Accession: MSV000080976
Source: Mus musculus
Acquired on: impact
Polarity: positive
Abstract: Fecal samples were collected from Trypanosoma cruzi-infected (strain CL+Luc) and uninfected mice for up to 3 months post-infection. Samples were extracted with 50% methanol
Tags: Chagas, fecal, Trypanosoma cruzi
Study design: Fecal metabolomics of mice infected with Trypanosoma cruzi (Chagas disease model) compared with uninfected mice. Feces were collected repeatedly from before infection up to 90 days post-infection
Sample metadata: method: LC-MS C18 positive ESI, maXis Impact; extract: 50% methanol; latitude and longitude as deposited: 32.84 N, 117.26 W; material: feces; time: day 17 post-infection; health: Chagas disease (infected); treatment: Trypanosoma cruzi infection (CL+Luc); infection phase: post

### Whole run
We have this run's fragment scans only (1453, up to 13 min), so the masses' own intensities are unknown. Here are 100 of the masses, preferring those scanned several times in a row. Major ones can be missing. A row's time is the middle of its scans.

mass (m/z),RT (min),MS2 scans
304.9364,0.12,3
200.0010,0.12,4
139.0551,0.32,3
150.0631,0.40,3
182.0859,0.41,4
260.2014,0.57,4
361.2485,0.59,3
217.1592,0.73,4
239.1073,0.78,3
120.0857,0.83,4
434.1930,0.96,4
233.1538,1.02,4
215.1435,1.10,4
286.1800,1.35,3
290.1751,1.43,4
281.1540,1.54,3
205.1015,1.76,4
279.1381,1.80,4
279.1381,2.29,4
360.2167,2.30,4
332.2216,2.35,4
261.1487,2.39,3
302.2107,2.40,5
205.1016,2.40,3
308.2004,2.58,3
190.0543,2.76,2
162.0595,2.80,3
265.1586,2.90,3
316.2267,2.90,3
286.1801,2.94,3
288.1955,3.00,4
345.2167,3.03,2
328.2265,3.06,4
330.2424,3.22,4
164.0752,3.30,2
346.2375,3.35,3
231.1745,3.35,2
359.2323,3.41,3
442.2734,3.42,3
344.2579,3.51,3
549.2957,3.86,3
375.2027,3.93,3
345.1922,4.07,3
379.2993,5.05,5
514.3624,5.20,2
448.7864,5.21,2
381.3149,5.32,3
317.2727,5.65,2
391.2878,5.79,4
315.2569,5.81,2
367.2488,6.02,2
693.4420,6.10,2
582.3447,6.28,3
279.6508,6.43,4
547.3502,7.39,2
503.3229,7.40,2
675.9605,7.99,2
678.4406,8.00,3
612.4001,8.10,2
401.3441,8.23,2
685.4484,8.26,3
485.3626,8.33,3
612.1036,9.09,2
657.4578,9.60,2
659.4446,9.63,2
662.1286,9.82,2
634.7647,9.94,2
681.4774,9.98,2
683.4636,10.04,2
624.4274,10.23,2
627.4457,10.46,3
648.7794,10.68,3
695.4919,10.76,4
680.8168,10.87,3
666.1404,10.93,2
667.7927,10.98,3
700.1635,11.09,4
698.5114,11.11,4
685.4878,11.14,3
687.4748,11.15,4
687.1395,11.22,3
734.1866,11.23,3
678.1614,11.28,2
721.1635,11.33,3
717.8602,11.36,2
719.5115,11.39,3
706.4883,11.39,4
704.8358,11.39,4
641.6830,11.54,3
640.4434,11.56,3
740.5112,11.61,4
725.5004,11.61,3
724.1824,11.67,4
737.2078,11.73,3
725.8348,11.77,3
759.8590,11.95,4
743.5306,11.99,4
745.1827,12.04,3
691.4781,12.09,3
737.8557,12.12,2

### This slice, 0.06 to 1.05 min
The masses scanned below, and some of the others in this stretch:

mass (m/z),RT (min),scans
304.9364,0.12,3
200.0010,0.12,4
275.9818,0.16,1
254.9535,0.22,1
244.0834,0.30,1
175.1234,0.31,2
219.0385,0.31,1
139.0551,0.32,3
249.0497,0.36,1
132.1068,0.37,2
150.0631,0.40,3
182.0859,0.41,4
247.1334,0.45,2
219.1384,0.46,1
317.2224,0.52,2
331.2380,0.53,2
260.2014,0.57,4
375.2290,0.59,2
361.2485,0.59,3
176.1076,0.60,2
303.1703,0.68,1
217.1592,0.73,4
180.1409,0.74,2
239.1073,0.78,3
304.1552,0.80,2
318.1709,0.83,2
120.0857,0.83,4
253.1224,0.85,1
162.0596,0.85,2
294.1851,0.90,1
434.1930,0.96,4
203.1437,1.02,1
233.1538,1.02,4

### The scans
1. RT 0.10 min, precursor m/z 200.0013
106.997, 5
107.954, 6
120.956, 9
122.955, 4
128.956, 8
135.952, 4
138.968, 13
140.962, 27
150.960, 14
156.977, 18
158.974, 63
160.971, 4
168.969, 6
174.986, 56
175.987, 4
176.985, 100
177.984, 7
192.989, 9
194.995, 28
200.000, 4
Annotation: Reads as inorganic or metal-containing ion. (p = 0.80)

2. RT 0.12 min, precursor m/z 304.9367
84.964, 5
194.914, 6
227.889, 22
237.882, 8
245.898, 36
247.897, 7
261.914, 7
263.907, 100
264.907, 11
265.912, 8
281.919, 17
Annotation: Reads as inorganic or metal-containing ion. (p = 0.80)

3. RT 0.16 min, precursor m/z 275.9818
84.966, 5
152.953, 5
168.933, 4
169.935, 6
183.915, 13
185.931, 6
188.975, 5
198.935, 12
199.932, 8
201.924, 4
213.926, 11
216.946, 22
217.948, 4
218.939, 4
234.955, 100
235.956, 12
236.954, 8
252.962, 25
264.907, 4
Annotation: Reads as inorganic or metal-containing ion. (p = 0.80)

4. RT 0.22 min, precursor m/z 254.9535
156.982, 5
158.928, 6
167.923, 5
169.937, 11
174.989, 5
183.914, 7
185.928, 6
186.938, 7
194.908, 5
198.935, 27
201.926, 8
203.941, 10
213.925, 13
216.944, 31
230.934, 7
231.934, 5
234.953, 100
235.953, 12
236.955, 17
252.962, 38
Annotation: Reads as inorganic or metal-containing ion. (p = 0.80)

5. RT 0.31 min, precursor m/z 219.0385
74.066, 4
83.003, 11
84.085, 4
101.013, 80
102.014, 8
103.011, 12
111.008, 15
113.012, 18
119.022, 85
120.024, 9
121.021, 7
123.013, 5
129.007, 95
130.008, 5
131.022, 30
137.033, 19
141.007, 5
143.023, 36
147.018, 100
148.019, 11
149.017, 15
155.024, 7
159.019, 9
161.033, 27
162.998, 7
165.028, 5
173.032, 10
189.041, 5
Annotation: Mass differences fit CH2O2 to 173.032. Formula candidates: C5H7N4O6+, score 0.08.

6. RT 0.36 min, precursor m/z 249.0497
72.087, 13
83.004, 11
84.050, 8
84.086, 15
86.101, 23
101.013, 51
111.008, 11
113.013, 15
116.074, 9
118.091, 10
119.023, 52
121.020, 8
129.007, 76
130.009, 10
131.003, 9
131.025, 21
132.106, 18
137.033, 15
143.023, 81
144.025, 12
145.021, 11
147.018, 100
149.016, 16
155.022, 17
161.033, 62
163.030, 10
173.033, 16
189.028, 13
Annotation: Probably not a sample metabolite as such: calcium adduct ion, CaC11H14N2Cl+. (p = 0.58)

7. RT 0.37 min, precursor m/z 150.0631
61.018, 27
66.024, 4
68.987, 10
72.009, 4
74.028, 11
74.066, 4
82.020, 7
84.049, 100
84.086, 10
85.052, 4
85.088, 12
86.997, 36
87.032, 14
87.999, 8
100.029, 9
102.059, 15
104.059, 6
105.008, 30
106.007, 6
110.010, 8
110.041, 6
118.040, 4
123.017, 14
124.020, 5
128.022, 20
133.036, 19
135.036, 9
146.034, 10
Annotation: Mass differences fit NH3 to 133.036, CH4S to 102.059.

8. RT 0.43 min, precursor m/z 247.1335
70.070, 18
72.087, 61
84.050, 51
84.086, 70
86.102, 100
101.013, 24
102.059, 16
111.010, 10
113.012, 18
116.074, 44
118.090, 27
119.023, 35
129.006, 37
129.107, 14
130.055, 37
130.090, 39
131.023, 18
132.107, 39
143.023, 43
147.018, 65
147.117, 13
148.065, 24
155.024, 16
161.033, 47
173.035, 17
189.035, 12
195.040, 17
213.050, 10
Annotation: Tentative composition C15H19O3+. The call may need more than this one scan. Some main peaks are unassigned, so the spectrum may be mixed.

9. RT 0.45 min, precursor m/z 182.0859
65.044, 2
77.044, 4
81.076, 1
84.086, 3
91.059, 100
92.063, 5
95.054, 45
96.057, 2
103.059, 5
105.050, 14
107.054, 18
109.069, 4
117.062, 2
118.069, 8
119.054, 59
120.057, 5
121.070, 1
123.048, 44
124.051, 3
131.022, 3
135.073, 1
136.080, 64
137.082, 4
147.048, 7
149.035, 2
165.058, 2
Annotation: Mass differences fit CH2O2 to 136.080, C2H5NO2 to 107.054. Formula candidates: C6H16NO3S+, score 0.90. If right, neutral C6H15NO3S, [M+H]+. Assuming C6H16NO3S+: assigned ions: 147.048 C6H11O2S+, 136.080 C5H14NOS+, 123.048 C4H11O2S+, 119.054 C5H11OS+, 118.069 C5H12NS+, 107.054 C4H11OS+, 103.059 C5H11S+, 91.059 C4H11S+.

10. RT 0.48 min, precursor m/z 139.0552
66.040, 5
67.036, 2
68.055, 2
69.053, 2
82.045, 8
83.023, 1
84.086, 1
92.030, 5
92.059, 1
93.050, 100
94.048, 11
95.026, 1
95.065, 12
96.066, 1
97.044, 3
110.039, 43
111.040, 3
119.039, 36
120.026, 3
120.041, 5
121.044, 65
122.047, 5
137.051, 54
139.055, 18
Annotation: Mass differences fit H2O to 121.044, CO2 to 95.065, CH2O2 to 93.050.

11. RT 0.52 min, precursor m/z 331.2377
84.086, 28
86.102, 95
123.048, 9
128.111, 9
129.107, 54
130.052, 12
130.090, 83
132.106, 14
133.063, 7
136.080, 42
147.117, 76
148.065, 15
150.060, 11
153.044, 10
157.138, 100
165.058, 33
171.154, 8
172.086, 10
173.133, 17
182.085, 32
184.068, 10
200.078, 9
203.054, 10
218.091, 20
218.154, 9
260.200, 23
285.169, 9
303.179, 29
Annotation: C15H31N4O4+; most likely C15H30N4O4 as [M+H]+. No structure assigned. Some main peaks are unassigned, so the spectrum may be mixed.

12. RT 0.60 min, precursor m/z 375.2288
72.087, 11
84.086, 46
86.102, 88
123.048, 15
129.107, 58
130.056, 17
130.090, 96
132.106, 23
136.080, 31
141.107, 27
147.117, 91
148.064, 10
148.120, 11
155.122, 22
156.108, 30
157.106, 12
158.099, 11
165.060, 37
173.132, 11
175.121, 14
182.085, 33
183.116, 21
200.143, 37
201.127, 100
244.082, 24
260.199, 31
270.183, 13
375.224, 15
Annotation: Tentative composition C16H31N4O6+. A better scan would help confirm this. Some main peaks are unassigned, so the spectrum may be mixed.

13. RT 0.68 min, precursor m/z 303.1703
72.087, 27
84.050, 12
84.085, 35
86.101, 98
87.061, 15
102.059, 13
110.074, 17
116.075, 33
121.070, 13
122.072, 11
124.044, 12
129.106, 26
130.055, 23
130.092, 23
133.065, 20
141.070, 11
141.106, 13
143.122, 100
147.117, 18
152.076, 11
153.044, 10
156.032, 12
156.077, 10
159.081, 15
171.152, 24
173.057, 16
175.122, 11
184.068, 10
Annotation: No annotation.

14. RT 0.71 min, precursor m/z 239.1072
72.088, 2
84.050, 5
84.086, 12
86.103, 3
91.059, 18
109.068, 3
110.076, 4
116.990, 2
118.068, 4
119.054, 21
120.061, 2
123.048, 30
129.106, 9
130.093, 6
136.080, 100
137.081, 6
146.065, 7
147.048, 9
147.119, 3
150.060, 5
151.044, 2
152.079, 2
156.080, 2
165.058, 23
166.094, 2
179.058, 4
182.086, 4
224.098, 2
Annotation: Formula candidates: C8H19N2O4S+, score 0.57. If right, neutral C8H18N2O4S, [M+H]+. Assuming C8H19N2O4S+: fragments: 182.086 C6H16NO3S+, 165.058 C6H13O3S+, 150.060 C5H12NO2S+, 147.048 C6H11O2S+, 146.065 C6H12NOS+, 136.080 C5H14NOS+, 123.048 C4H11O2S+, 119.054 C5H11OS+, 91.059 C4H11S+.

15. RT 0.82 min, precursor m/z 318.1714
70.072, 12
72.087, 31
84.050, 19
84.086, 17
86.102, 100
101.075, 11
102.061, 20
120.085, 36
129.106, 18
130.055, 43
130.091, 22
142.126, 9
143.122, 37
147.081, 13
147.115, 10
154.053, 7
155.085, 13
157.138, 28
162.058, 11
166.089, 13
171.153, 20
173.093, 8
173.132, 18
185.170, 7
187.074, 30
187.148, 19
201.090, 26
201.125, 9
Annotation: Tentative composition C13H24N3O6+. A better scan would help confirm this. Some main peaks are unassigned, so the spectrum may be mixed.

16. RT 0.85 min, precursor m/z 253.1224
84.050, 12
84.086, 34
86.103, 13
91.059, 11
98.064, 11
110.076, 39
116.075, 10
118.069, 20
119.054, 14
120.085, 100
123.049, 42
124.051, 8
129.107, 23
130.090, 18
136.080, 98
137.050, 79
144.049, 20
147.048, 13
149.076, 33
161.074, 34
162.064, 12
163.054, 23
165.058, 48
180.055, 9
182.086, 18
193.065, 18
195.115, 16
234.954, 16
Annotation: Formula candidates: C9H21N2O4S+, score 0.09.

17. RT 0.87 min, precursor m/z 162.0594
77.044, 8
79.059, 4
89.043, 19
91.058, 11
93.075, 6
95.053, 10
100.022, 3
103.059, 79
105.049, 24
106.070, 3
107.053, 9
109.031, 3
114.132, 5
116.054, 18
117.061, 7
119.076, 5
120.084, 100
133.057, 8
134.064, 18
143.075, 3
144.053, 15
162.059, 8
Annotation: Tentative composition C6H12NO2S+. A better scan would help confirm this.

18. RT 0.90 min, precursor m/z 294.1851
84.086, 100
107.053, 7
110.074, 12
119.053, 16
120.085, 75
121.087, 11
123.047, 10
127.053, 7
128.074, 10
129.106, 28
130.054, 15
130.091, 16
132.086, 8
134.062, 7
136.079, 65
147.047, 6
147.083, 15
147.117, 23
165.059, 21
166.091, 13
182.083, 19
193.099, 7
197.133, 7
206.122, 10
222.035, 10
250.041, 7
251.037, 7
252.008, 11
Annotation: Tentative composition C15H24N3O3+. Some main peaks are unassigned, so the spectrum may be mixed.

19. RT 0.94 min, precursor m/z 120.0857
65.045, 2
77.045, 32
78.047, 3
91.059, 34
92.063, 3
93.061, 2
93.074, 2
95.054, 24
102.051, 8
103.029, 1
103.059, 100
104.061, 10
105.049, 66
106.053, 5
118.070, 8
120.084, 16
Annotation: Tentative composition C5H14NS+. The call may need more than this one scan. (p = 0.69).
Fragment ions: 91.059: C4H11S+ | 103.059: C5H11S+ | 120.084: precursor

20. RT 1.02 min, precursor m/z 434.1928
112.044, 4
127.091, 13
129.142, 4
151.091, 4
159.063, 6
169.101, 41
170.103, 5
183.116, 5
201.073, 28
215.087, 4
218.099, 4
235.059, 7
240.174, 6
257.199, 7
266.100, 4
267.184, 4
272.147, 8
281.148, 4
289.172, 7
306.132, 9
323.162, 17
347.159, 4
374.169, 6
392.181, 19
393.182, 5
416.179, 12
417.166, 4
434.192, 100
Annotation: C17H32N5O4S2+; most likely C17H31N5O4S2 as [M+H]+. No structure assigned. (p = 0.83).
Fragment ions: 151.091: C5H15N2OS+ | 169.101: C13H13+ | 183.116: C14H15+ | 257.199: C12H25N4O2+ | 266.100: C9H20N3O2S2+ | 272.147: C12H22N3O2S+ | 281.148: C10H25N4OS2+ | 289.172: C12H25N4O2S+ | 323.162: C12H27N4O2S2+ | 347.159: C14H27N4O2S2+ | 374.169: C15H28N5O2S2+ | 392.181: C15H30N5O3S2+ | 416.179: C17H30N5O3S2+ | 417.166: C17H29N4O4S2+ | 434.192: precursor

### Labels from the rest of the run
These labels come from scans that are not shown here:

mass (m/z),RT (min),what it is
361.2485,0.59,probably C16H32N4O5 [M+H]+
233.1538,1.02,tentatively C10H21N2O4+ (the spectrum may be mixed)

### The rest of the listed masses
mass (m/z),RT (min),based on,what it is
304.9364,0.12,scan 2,probably an inorganic or metal-containing ion
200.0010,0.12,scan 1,probably an inorganic or metal-containing ion
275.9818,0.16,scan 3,probably an inorganic or metal-containing ion
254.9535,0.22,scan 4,probably an inorganic or metal-containing ion
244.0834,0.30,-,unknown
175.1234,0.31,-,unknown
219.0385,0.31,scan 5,unknown
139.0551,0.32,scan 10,unknown
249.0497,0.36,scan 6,probably a calcium adduct ion
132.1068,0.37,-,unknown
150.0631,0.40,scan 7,unknown
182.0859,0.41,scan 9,unknown
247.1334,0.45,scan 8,tentatively C15H19O3+ (the spectrum may be mixed)
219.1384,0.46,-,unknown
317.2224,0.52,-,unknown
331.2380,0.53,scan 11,probably C15H30N4O4 [M+H]+ (the spectrum may be mixed)
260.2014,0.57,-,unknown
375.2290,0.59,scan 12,tentatively C16H31N4O6+ (the spectrum may be mixed)
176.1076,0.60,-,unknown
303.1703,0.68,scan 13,unknown
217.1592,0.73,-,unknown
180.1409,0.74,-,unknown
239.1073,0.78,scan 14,unknown
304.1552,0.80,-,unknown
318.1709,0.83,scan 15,tentatively C13H24N3O6+ (the spectrum may be mixed)
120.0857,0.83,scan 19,tentatively C5H14NS+
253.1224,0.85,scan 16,unknown
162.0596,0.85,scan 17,tentatively C6H12NO2S+
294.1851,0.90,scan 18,tentatively C15H24N3O3+ (the spectrum may be mixed)
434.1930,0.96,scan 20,probably C17H31N5O4S2 [M+H]+
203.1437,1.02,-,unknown